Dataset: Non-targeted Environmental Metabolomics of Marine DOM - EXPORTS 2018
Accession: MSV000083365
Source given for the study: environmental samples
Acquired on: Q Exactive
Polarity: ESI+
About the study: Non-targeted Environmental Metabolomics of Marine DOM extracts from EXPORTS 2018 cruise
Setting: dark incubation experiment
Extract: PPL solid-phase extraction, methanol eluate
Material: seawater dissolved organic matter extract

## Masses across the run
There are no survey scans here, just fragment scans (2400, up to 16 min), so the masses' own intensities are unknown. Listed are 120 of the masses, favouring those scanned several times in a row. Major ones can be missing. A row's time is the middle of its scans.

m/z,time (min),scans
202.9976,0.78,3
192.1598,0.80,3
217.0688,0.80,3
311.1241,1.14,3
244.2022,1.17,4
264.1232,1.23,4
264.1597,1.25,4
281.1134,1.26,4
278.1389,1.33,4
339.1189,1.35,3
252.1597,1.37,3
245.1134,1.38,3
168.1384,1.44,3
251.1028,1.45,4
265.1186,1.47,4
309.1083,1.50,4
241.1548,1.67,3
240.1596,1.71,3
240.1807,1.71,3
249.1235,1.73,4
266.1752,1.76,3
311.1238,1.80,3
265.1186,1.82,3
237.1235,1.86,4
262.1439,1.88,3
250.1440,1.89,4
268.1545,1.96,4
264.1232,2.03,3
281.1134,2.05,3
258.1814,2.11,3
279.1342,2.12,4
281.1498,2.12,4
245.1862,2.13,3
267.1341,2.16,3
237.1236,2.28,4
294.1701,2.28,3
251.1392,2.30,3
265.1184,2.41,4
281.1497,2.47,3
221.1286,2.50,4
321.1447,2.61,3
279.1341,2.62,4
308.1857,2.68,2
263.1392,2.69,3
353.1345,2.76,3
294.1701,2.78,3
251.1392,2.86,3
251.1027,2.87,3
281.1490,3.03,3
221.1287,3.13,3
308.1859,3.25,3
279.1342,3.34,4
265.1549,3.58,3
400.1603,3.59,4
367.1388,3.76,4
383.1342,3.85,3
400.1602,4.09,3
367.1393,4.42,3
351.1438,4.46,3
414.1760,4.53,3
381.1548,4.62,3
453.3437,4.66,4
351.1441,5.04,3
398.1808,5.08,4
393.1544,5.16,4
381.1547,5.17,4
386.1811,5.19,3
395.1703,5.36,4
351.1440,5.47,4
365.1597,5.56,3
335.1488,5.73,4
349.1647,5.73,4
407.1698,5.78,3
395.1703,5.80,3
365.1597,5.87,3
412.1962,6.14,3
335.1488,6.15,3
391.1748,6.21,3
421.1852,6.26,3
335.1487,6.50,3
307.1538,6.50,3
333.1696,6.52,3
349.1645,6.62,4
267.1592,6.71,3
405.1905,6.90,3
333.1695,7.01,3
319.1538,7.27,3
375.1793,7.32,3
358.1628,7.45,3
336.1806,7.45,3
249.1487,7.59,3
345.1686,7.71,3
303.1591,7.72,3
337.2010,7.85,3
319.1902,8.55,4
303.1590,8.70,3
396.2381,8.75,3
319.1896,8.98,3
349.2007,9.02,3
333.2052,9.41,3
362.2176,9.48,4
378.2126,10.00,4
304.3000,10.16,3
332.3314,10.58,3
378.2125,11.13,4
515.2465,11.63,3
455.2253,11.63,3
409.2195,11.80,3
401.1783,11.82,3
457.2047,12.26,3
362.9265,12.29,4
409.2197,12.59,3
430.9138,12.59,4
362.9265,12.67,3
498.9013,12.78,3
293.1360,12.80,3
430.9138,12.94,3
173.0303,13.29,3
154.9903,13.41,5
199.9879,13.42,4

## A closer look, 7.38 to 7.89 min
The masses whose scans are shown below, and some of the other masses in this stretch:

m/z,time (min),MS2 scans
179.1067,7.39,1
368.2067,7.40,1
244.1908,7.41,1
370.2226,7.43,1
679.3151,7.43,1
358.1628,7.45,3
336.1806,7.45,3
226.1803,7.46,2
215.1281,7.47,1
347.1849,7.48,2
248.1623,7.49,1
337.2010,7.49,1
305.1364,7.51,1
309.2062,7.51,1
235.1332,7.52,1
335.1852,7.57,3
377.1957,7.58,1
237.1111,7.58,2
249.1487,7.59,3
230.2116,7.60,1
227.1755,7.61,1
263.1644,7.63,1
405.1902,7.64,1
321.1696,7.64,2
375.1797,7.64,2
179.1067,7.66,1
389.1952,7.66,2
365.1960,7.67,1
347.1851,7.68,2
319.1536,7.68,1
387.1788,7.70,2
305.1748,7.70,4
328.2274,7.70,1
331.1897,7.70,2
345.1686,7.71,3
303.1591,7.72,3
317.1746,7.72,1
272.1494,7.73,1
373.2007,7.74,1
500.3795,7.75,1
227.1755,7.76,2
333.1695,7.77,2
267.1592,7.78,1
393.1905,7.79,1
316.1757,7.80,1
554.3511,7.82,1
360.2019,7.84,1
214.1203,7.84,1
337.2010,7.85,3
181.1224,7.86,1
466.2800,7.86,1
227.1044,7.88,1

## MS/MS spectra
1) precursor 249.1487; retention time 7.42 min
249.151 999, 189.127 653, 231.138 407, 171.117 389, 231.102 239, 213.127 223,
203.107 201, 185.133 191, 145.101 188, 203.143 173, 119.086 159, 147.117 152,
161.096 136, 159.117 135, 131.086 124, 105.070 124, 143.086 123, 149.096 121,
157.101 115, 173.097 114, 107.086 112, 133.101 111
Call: Level 3: C15H20O3 | [M+H]+ | parthenolide or isomer | C=C1C(=O)OC2C1CCC(C)=CCCC1(C)OC21 Ambiguous: Damsin (C=C1C(=O)OC2C1CCC(C)C1CCC(=O)C12C) fits too. (Lipids and lipid-like molecules > Prenol lipids).
Peak formulas, by exact mass: m/z 105.070 C8H9+; m/z 107.086 C8H11+; m/z 119.086 C9H11+; m/z 131.086 C10H11+; m/z 133.101 C10H13+; m/z 143.086 C11H11+; m/z 145.101 C11H13+; m/z 147.117 C11H15+; m/z 157.101 C12H13+; m/z 159.117 C12H15+; m/z 161.096 C11H13O+; m/z 171.117 C13H15+; m/z 173.097 C12H13O+; m/z 185.133 C14H17+; m/z 189.127 C13H17O+; m/z 203.107 C13H15O2+; m/z 203.143 C14H19O+; m/z 213.127 C15H17O+; m/z 231.138 C15H19O2+; m/z 249.151 precursor

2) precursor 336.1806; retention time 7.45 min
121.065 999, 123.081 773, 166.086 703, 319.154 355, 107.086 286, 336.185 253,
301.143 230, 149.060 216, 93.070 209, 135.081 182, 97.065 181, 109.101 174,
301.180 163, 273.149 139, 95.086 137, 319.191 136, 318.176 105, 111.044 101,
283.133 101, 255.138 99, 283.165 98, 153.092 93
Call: Ion formula C18H26NO5+; adduct and structure open. Estimated probability 1.00.
Peak formulas, by exact mass: m/z 93.070 C7H9+; m/z 95.086 C7H11+; m/z 97.065 C6H9O+; m/z 107.086 C8H11+; m/z 109.101 C8H13+; m/z 111.044 C6H7O2+; m/z 121.065 C8H9O+; m/z 135.081 C9H11O+; m/z 149.060 C9H9O2+; m/z 153.092 C9H13O2+; m/z 166.086 C9H12NO2+; m/z 255.138 C17H19O2+; m/z 273.149 C17H21O3+; m/z 283.133 C18H19O3+; m/z 301.143 C18H21O4+; m/z 319.154 C18H23O5+

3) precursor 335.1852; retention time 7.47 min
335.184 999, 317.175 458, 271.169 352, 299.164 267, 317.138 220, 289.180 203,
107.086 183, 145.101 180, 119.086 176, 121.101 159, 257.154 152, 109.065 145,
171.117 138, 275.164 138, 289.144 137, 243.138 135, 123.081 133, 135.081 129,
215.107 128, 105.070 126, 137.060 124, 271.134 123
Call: Ion formula C19H27O5+; adduct and structure open. Estimated probability 1.00.
Peak formulas, by exact mass: m/z 105.070 C8H9+; m/z 107.086 C8H11+; m/z 109.065 C7H9O+; m/z 119.086 C9H11+; m/z 121.101 C9H13+; m/z 135.081 C9H11O+; m/z 137.060 C8H9O2+; m/z 145.101 C11H13+; m/z 171.117 C13H15+; m/z 215.107 C14H15O2+; m/z 243.138 C16H19O2+; m/z 257.154 C17H21O2+; m/z 271.134 C17H19O3+; m/z 271.169 C18H23O2+; m/z 275.164 C17H23O3+; m/z 289.144 C17H21O4+; m/z 289.180 C18H25O3+; m/z 299.164 C19H23O3+; m/z 317.175 C19H25O4+; m/z 335.184 precursor

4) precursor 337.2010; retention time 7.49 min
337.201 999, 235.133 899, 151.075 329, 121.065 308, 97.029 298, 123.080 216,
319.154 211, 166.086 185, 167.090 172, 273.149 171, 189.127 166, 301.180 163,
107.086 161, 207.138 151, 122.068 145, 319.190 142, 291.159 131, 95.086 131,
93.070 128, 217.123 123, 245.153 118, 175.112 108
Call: Ion formula C19H29O5+; adduct and structure open. Estimated probability 1.00.
Peak formulas, by exact mass: m/z 93.070 C7H9+; m/z 95.086 C7H11+; m/z 97.029 C5H5O2+; m/z 107.086 C8H11+; m/z 121.065 C8H9O+; m/z 151.075 C9H11O2+; m/z 175.112 C12H15O+; m/z 189.127 C13H17O+; m/z 207.138 C13H19O2+; m/z 217.123 C14H17O2+; m/z 235.133 C14H19O3+; m/z 245.153 C16H21O2+; m/z 273.149 C17H21O3+; m/z 291.159 C17H23O4+; m/z 301.180 C19H25O3+; m/z 319.190 C19H27O4+; m/z 337.201 precursor

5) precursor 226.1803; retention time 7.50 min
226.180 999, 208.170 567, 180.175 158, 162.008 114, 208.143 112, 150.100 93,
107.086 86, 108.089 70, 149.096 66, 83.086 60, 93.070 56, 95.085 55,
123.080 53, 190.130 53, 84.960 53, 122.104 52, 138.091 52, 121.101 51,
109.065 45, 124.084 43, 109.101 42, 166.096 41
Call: Ion formula C13H24NO2+; adduct and structure open. Estimated probability 0.99.
Peak formulas, by exact mass: m/z 83.086 C6H11+; m/z 93.070 C7H9+; m/z 95.085 C7H11+; m/z 107.086 C8H11+; m/z 109.065 C7H9O+; m/z 109.101 C8H13+; m/z 121.101 C9H13+; m/z 138.091 C8H12NO+; m/z 149.096 C10H13O+; m/z 180.175 C12H22N+; m/z 208.170 C13H22NO+; m/z 226.180 precursor

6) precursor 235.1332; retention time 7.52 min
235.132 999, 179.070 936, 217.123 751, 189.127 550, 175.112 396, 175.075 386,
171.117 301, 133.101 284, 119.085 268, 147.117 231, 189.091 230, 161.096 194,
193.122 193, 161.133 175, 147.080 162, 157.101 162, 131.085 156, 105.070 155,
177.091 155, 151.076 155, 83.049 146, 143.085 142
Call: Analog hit: Terrecyclic Acid | C=C1C(=O)CC2C3CCC(C(=O)O)C12CC3(C)C | [M+H]+ | delta -14.0157 | -CH2. So [M+H]+ of C14H18O3. Treat the relationship as a lead only.
Peak formulas, by exact mass: m/z 105.070 C8H9+; m/z 119.085 C9H11+; m/z 131.085 C10H11+; m/z 133.101 C10H13+; m/z 143.085 C11H11+; m/z 147.080 C10H11O+; m/z 147.117 C11H15+; m/z 151.076 C9H11O2+; m/z 157.101 C12H13+; m/z 161.096 C11H13O+; m/z 161.133 C12H17+; m/z 171.117 C13H15+; m/z 175.075 C11H11O2+; m/z 175.112 C12H15O+; m/z 177.091 C11H13O2+; m/z 179.070 C10H11O3+; m/z 189.127 C13H17O+; m/z 193.122 C12H17O2+; m/z 217.123 C14H17O2+; m/z 235.132 precursor

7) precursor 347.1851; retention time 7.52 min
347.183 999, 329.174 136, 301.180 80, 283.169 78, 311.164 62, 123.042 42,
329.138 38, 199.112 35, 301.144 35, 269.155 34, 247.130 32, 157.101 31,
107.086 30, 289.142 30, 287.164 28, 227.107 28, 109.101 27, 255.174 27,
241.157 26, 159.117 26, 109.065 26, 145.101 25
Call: Ion formula C20H27O5+; adduct and structure open. Estimated probability 0.99.
Peak formulas, by exact mass: m/z 107.086 C8H11+; m/z 109.065 C7H9O+; m/z 109.101 C8H13+; m/z 145.101 C11H13+; m/z 157.101 C12H13+; m/z 159.117 C12H15+; m/z 199.112 C14H15O+; m/z 227.107 C15H15O2+; m/z 255.174 C18H23O+; m/z 269.155 C18H21O2+; m/z 283.169 C19H23O2+; m/z 287.164 C18H23O3+; m/z 301.144 C18H21O4+; m/z 301.180 C19H25O3+; m/z 311.164 C20H23O3+; m/z 329.174 C20H25O4+; m/z 347.183 precursor

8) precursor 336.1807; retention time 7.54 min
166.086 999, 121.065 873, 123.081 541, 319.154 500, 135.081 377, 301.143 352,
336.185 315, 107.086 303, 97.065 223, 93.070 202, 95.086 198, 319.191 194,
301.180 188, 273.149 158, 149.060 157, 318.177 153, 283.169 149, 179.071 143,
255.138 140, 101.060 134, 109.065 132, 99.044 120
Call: Ion formula C18H26NO5+; adduct and structure open. Estimated probability 1.00.
Peak formulas, by exact mass: m/z 93.070 C7H9+; m/z 95.086 C7H11+; m/z 97.065 C6H9O+; m/z 99.044 C5H7O2+; m/z 101.060 C5H9O2+; m/z 107.086 C8H11+; m/z 109.065 C7H9O+; m/z 121.065 C8H9O+; m/z 135.081 C9H11O+; m/z 149.060 C9H9O2+; m/z 166.086 C9H12NO2+; m/z 179.071 C10H11O3+; m/z 255.138 C17H19O2+; m/z 273.149 C17H21O3+; m/z 301.143 C18H21O4+; m/z 319.154 C18H23O5+

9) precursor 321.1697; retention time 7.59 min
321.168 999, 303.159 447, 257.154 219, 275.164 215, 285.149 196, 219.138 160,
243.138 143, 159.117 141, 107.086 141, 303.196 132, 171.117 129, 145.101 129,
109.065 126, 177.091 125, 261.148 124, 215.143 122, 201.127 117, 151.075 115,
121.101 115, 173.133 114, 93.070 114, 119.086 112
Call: C18H25O5+; most likely C18H24O5 as [M+H]+. No structure assigned. Estimated probability 0.88.
Peak formulas, by exact mass: m/z 93.070 C7H9+; m/z 107.086 C8H11+; m/z 109.065 C7H9O+; m/z 119.086 C9H11+; m/z 121.101 C9H13+; m/z 145.101 C11H13+; m/z 151.075 C9H11O2+; m/z 159.117 C12H15+; m/z 171.117 C13H15+; m/z 173.133 C13H17+; m/z 177.091 C11H13O2+; m/z 201.127 C14H17O+; m/z 215.143 C15H19O+; m/z 219.138 C14H19O2+; m/z 243.138 C16H19O2+; m/z 257.154 C17H21O2+; m/z 261.148 C16H21O3+; m/z 275.164 C17H23O3+; m/z 285.149 C18H21O3+; m/z 303.159 C18H23O4+; m/z 321.168 precursor

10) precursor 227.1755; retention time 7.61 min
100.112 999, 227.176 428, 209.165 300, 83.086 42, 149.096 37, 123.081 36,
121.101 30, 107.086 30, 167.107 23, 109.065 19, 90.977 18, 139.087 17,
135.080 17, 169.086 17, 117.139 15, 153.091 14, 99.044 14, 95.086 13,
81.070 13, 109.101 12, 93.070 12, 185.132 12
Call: Ion formula C12H23N2O2+; adduct and structure open. Estimated probability 1.00.
Peak formulas, by exact mass: m/z 83.086 C6H11+; m/z 100.112 C6H14N+; m/z 209.165 C12H21N2O+; m/z 227.176 precursor

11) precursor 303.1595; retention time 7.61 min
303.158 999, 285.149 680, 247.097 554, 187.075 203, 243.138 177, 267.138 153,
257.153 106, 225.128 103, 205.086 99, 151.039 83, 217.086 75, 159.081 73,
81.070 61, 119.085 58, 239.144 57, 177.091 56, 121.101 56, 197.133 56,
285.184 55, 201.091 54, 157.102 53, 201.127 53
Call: Ion formula C18H23O4+; adduct and structure open. Estimated probability 1.00.
Peak formulas, by exact mass: m/z 81.070 C6H9+; m/z 119.085 C9H11+; m/z 121.101 C9H13+; m/z 151.039 C8H7O3+; m/z 157.102 C12H13+; m/z 159.081 C11H11O+; m/z 177.091 C11H13O2+; m/z 187.075 C12H11O2+; m/z 197.133 C15H17+; m/z 201.091 C13H13O2+; m/z 201.127 C14H17O+; m/z 205.086 C12H13O3+; m/z 217.086 C13H13O3+; m/z 225.128 C16H17O+; m/z 239.144 C17H19O+; m/z 243.138 C16H19O2+; m/z 247.097 C14H15O4+; m/z 257.153 C17H21O2+; m/z 267.138 C18H19O2+; m/z 285.149 C18H21O3+; m/z 303.158 precursor

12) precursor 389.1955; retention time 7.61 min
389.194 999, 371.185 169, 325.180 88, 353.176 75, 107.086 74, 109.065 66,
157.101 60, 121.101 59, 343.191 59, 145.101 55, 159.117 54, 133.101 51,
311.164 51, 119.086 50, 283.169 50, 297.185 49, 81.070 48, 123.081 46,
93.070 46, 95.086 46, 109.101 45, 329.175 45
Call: Ion formula C22H29O6+; adduct and structure open. Estimated probability 1.00.
Peak formulas, by exact mass: m/z 81.070 C6H9+; m/z 93.070 C7H9+; m/z 95.086 C7H11+; m/z 107.086 C8H11+; m/z 109.065 C7H9O+; m/z 109.101 C8H13+; m/z 119.086 C9H11+; m/z 121.101 C9H13+; m/z 133.101 C10H13+; m/z 145.101 C11H13+; m/z 157.101 C12H13+; m/z 159.117 C12H15+; m/z 283.169 C19H23O2+; m/z 297.185 C20H25O2+; m/z 311.164 C20H23O3+; m/z 325.180 C21H25O3+; m/z 329.175 C20H25O4+; m/z 343.191 C21H27O4+; m/z 353.176 C22H25O4+; m/z 371.185 C22H27O5+; m/z 389.194 precursor

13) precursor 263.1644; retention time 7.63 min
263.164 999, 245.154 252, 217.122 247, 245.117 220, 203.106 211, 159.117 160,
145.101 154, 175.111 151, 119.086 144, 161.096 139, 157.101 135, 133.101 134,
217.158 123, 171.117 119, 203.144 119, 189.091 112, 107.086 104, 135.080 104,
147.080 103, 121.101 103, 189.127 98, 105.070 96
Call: Ion formula C16H23O3+; adduct and structure open. Estimated probability 1.00.
Peak formulas, by exact mass: m/z 105.070 C8H9+; m/z 107.086 C8H11+; m/z 119.086 C9H11+; m/z 121.101 C9H13+; m/z 133.101 C10H13+; m/z 135.080 C9H11O+; m/z 145.101 C11H13+; m/z 147.080 C10H11O+; m/z 157.101 C12H13+; m/z 159.117 C12H15+; m/z 161.096 C11H13O+; m/z 171.117 C13H15+; m/z 175.111 C12H15O+; m/z 189.091 C12H13O2+; m/z 189.127 C13H17O+; m/z 203.106 C13H15O2+; m/z 203.144 C14H19O+; m/z 217.122 C14H17O2+; m/z 217.158 C15H21O+; m/z 245.154 C16H21O2+; m/z 263.164 precursor

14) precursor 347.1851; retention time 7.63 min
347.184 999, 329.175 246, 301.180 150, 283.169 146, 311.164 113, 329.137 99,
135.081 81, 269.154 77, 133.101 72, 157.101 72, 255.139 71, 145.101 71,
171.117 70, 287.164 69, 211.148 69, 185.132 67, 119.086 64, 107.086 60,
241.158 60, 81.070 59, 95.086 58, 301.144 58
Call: Ion formula C20H27O5+; adduct and structure open. Estimated probability 1.00.
Peak formulas, by exact mass: m/z 81.070 C6H9+; m/z 95.086 C7H11+; m/z 107.086 C8H11+; m/z 119.086 C9H11+; m/z 133.101 C10H13+; m/z 135.081 C9H11O+; m/z 145.101 C11H13+; m/z 157.101 C12H13+; m/z 171.117 C13H15+; m/z 185.132 C14H17+; m/z 211.148 C16H19+; m/z 241.158 C17H21O+; m/z 255.139 C17H19O2+; m/z 269.154 C18H21O2+; m/z 283.169 C19H23O2+; m/z 287.164 C18H23O3+; m/z 301.144 C18H21O4+; m/z 301.180 C19H25O3+; m/z 311.164 C20H23O3+; m/z 329.175 C20H25O4+; m/z 347.184 precursor

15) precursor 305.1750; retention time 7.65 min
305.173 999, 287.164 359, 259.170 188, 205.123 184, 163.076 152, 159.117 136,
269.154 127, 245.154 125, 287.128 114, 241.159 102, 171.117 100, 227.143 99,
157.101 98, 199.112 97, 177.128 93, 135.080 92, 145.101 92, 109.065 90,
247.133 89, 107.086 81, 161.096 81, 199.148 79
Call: Ion formula C18H25O4+; adduct and structure open. Estimated probability 1.00.
Peak formulas, by exact mass: m/z 107.086 C8H11+; m/z 109.065 C7H9O+; m/z 135.080 C9H11O+; m/z 145.101 C11H13+; m/z 157.101 C12H13+; m/z 159.117 C12H15+; m/z 161.096 C11H13O+; m/z 163.076 C10H11O2+; m/z 171.117 C13H15+; m/z 177.128 C12H17O+; m/z 199.112 C14H15O+; m/z 199.148 C15H19+; m/z 205.123 C13H17O2+; m/z 227.143 C16H19O+; m/z 241.159 C17H21O+; m/z 245.154 C16H21O2+; m/z 247.133 C15H19O3+; m/z 259.170 C17H23O2+; m/z 269.154 C18H21O2+; m/z 287.164 C18H23O3+; m/z 305.173 precursor

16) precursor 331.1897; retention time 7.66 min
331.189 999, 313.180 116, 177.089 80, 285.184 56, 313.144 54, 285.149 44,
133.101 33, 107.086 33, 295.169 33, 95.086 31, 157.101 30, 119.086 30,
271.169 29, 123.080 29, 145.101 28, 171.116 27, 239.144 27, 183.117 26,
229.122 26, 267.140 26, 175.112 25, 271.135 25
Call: Ion formula C20H27O4+; adduct and structure open. Estimated probability 1.00.
Peak formulas, by exact mass: m/z 95.086 C7H11+; m/z 107.086 C8H11+; m/z 119.086 C9H11+; m/z 133.101 C10H13+; m/z 145.101 C11H13+; m/z 157.101 C12H13+; m/z 171.116 C13H15+; m/z 175.112 C12H15O+; m/z 183.117 C14H15+; m/z 229.122 C15H17O2+; m/z 271.169 C18H23O2+; m/z 285.149 C18H21O3+; m/z 285.184 C19H25O2+; m/z 295.169 C20H23O2+; m/z 313.180 C20H25O3+; m/z 331.189 precursor

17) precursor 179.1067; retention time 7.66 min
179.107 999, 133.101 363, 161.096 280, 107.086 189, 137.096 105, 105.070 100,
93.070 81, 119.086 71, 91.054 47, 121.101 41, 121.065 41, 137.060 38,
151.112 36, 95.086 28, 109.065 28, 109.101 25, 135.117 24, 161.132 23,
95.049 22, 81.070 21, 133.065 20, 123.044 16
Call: C11H15O2+; most likely C11H14O2 as [M+H]+. No structure assigned. Estimated probability 0.77.
Candidates, with the chance of each: Loliolide, CC1(C)CC(O)CC2(C)OC(=O)C=C12 as [M+H-H2O]+ (0.19); 4a,7-dimethyl-6,8a-dihydro-5H-chromen-2-one, CC1=CC2OC(=O)C=CC2(C)CC1 as [M+H]+ (0.04); something else (0.77)
Peak formulas, by exact mass: m/z 81.070 C6H9+; m/z 91.054 C7H7+; m/z 93.070 C7H9+; m/z 95.049 C6H7O+; m/z 95.086 C7H11+; m/z 105.070 C8H9+; m/z 107.086 C8H11+; m/z 109.065 C7H9O+; m/z 109.101 C8H13+; m/z 119.086 C9H11+; m/z 121.065 C8H9O+; m/z 121.101 C9H13+; m/z 123.044 C7H7O2+; m/z 133.065 C9H9O+; m/z 133.101 C10H13+; m/z 135.117 C10H15+; m/z 137.060 C8H9O2+; m/z 137.096 C9H13O+; m/z 151.112 C10H15O+; m/z 161.096 C11H13O+; m/z 179.107 precursor

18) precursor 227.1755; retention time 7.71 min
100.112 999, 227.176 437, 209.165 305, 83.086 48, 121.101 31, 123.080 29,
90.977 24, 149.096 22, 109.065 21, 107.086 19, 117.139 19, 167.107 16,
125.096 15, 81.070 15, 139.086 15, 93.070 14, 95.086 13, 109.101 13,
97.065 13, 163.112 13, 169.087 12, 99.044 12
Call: Ion formula C12H23N2O2+; adduct and structure open. Estimated probability 1.00.
Peak formulas, by exact mass: m/z 83.086 C6H11+; m/z 100.112 C6H14N+; m/z 209.165 C12H21N2O+; m/z 227.176 precursor

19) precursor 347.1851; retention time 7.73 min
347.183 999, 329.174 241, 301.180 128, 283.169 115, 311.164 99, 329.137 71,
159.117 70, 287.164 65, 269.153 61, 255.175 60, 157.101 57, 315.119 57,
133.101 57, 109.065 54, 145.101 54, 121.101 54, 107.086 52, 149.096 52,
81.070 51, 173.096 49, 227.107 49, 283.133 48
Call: Ion formula C20H27O5+; adduct and structure open. Estimated probability 0.99.
Peak formulas, by exact mass: m/z 81.070 C6H9+; m/z 107.086 C8H11+; m/z 109.065 C7H9O+; m/z 121.101 C9H13+; m/z 133.101 C10H13+; m/z 145.101 C11H13+; m/z 149.096 C10H13O+; m/z 157.101 C12H13+; m/z 159.117 C12H15+; m/z 173.096 C12H13O+; m/z 227.107 C15H15O2+; m/z 255.175 C18H23O+; m/z 269.153 C18H21O2+; m/z 283.133 C18H19O3+; m/z 283.169 C19H23O2+; m/z 287.164 C18H23O3+; m/z 301.180 C19H25O3+; m/z 311.164 C20H23O3+; m/z 329.174 C20H25O4+; m/z 347.183 precursor

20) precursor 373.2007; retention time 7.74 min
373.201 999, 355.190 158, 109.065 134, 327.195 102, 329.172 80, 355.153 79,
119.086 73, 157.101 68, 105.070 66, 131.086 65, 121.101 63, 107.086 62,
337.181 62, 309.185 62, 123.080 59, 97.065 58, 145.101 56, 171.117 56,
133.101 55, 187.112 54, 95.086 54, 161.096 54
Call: Ion formula C22H29O5+; adduct and structure open. Estimated probability 0.99.
Peak formulas, by exact mass: m/z 95.086 C7H11+; m/z 97.065 C6H9O+; m/z 105.070 C8H9+; m/z 107.086 C8H11+; m/z 109.065 C7H9O+; m/z 119.086 C9H11+; m/z 121.101 C9H13+; m/z 131.086 C10H11+; m/z 133.101 C10H13+; m/z 145.101 C11H13+; m/z 157.101 C12H13+; m/z 161.096 C11H13O+; m/z 171.117 C13H15+; m/z 187.112 C13H15O+; m/z 309.185 C21H25O2+; m/z 327.195 C21H27O3+; m/z 337.181 C22H25O3+; m/z 355.190 C22H27O4+; m/z 373.201 precursor

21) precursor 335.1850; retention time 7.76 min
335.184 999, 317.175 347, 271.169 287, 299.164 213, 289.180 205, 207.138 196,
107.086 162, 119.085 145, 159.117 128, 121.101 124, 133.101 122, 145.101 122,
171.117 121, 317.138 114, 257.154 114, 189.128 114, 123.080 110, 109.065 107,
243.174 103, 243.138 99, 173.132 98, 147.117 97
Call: Level 3: related to the [M+H]+ ion of a known compound, CC1C(=O)OC2C1CCC1(C)C(=O)C(=O)C(O)C(C)C21, with +C4H6 (+54.0470 Da). So [M+H]+ of C19H26O5. The link is tentative.
Peak formulas, by exact mass: m/z 107.086 C8H11+; m/z 109.065 C7H9O+; m/z 119.085 C9H11+; m/z 121.101 C9H13+; m/z 133.101 C10H13+; m/z 145.101 C11H13+; m/z 147.117 C11H15+; m/z 159.117 C12H15+; m/z 171.117 C13H15+; m/z 173.132 C13H17+; m/z 189.128 C13H17O+; m/z 207.138 C13H19O2+; m/z 243.138 C16H19O2+; m/z 243.174 C17H23O+; m/z 271.169 C18H23O2+; m/z 289.180 C18H25O3+; m/z 299.164 C19H23O3+; m/z 317.175 C19H25O4+; m/z 335.184 precursor

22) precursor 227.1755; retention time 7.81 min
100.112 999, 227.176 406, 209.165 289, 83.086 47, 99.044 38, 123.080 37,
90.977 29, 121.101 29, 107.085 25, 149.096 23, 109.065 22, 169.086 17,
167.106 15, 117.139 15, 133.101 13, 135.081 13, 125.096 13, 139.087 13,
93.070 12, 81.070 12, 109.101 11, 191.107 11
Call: Ion formula C12H23N2O2+; adduct and structure open. Estimated probability 1.00.
Peak formulas, by exact mass: m/z 83.086 C6H11+; m/z 100.112 C6H14N+; m/z 209.165 C12H21N2O+; m/z 227.176 precursor

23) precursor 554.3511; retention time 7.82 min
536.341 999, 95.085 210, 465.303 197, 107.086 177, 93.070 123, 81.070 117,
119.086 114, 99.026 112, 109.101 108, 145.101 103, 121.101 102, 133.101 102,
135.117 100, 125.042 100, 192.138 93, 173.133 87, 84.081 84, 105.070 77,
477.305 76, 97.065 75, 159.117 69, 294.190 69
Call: Tentative composition C30H52NO6S+. Estimated probability 0.89.
Peak formulas, by exact mass: m/z 81.070 C6H9+; m/z 84.081 C5H10N+; m/z 93.070 C7H9+; m/z 95.085 C7H11+; m/z 97.065 C6H9O+; m/z 99.026 C5H7S+; m/z 105.070 C8H9+; m/z 107.086 C8H11+; m/z 109.101 C8H13+; m/z 119.086 C9H11+; m/z 121.101 C9H13+; m/z 125.042 C7H9S+; m/z 133.101 C10H13+; m/z 135.117 C10H15+; m/z 145.101 C11H13+; m/z 159.117 C12H15+; m/z 173.133 C13H17+; m/z 192.138 C12H18NO+; m/z 294.190 C17H28NOS+; m/z 465.303 C27H45O4S+; m/z 477.305 C28H45O4S+; m/z 536.341 C30H50NO5S+

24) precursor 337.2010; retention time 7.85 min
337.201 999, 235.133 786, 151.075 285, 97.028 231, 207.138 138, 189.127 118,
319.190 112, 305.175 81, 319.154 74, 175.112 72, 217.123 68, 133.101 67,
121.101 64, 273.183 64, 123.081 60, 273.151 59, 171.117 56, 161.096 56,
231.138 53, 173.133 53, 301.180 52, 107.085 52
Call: Ion formula C19H29O5+; adduct and structure open. Estimated probability 1.00.
Peak formulas, by exact mass: m/z 97.028 C5H5O2+; m/z 107.085 C8H11+; m/z 121.101 C9H13+; m/z 133.101 C10H13+; m/z 151.075 C9H11O2+; m/z 161.096 C11H13O+; m/z 171.117 C13H15+; m/z 173.133 C13H17+; m/z 175.112 C12H15O+; m/z 189.127 C13H17O+; m/z 207.138 C13H19O2+; m/z 217.123 C14H17O2+; m/z 231.138 C15H19O2+; m/z 235.133 C14H19O3+; m/z 301.180 C19H25O3+; m/z 305.175 C18H25O4+; m/z 319.190 C19H27O4+; m/z 337.201 precursor

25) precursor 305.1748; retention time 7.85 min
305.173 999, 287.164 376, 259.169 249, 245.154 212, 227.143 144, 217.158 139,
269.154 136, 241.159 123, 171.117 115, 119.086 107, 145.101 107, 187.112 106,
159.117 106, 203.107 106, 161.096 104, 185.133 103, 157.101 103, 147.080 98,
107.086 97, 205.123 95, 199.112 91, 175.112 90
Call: Ion formula C18H25O4+; adduct and structure open. Estimated probability 1.00.
Peak formulas, by exact mass: m/z 107.086 C8H11+; m/z 119.086 C9H11+; m/z 145.101 C11H13+; m/z 147.080 C10H11O+; m/z 157.101 C12H13+; m/z 159.117 C12H15+; m/z 161.096 C11H13O+; m/z 171.117 C13H15+; m/z 175.112 C12H15O+; m/z 185.133 C14H17+; m/z 187.112 C13H15O+; m/z 199.112 C14H15O+; m/z 203.107 C13H15O2+; m/z 205.123 C13H17O2+; m/z 217.158 C15H21O+; m/z 227.143 C16H19O+; m/z 241.159 C17H21O+; m/z 245.154 C16H21O2+; m/z 259.169 C17H23O2+; m/z 269.154 C18H21O2+; m/z 287.164 C18H23O3+; m/z 305.173 precursor

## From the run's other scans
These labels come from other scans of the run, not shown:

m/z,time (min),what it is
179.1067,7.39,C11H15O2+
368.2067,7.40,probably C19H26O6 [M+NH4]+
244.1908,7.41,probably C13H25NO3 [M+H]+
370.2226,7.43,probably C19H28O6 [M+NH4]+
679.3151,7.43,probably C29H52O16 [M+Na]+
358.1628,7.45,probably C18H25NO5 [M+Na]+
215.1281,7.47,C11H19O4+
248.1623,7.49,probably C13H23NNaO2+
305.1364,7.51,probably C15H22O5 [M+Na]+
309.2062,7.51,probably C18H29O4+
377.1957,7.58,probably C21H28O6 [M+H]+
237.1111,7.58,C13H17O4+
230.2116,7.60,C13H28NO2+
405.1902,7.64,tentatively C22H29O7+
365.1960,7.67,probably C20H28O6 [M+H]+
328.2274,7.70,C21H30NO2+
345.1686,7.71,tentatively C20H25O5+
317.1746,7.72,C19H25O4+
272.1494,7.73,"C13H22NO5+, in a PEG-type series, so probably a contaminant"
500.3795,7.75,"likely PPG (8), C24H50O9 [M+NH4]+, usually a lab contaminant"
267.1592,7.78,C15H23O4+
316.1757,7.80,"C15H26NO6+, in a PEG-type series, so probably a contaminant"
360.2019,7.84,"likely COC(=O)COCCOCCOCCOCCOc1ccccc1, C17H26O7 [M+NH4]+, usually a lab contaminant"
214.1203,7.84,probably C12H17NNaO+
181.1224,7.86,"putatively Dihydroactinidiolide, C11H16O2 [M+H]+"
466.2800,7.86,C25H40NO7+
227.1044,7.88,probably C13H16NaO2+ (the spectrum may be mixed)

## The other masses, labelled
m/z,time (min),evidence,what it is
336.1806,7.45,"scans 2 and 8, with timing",probably [M+H]+ of the molecule that gives 358.1628 (C18H25NO5)
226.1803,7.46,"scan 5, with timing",probably [M+H-H2O]+ of the molecule that gives 244.1908 (C13H25NO3)
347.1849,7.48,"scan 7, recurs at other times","C20H27O5+ (perhaps background, or a peak's tail)"
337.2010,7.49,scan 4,C19H29O5+
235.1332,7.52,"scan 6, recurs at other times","probably C14H18O3 [M+H]+ (perhaps background, or a peak's tail)"
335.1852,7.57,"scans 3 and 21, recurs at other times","probably C19H26O5 [M+H]+ (perhaps background, or a peak's tail)"
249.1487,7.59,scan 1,"tentatively parthenolide or an isomer, C15H20O3 [M+H]+"
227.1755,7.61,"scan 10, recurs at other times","C12H23N2O2+ (perhaps background, or a peak's tail)"
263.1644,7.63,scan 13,C16H23O3+
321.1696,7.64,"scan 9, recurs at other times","probably C18H24O5 [M+H]+ (perhaps background, or a peak's tail)"
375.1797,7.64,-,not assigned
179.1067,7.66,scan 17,probably C11H14O2 [M+H]+
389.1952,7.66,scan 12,C22H29O6+
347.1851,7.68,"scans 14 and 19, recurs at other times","C20H27O5+ (perhaps background, or a peak's tail)"
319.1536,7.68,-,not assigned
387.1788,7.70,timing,probably [M+Na]+ of the molecule that gives 365.1960 (C20H28O6)
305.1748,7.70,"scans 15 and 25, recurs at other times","C18H25O4+ (perhaps background, or a peak's tail)"
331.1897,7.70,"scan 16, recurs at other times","C20H27O4+ (perhaps background, or a peak's tail)"
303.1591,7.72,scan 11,C18H23O4+
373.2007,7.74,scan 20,C22H29O5+
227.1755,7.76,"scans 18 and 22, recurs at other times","C12H23N2O2+ (perhaps background, or a peak's tail)"
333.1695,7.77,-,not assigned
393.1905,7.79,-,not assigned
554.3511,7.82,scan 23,tentatively C30H52NO6S+
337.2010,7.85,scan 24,C19H29O5+

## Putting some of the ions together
- At 7.41 min, 2 masses probably come from one molecule, C13H25NO3: 244.1908 [M+H]+ and 226.1803 [M+H-H2O]+.
- At 7.45 min, 2 masses probably come from one molecule, C18H25NO5: 358.1628 [M+Na]+ and 336.1806 [M+H]+.
- At 7.67 min, 2 masses probably come from one molecule, C20H28O6: 365.1960 [M+H]+ and 387.1788 [M+Na]+.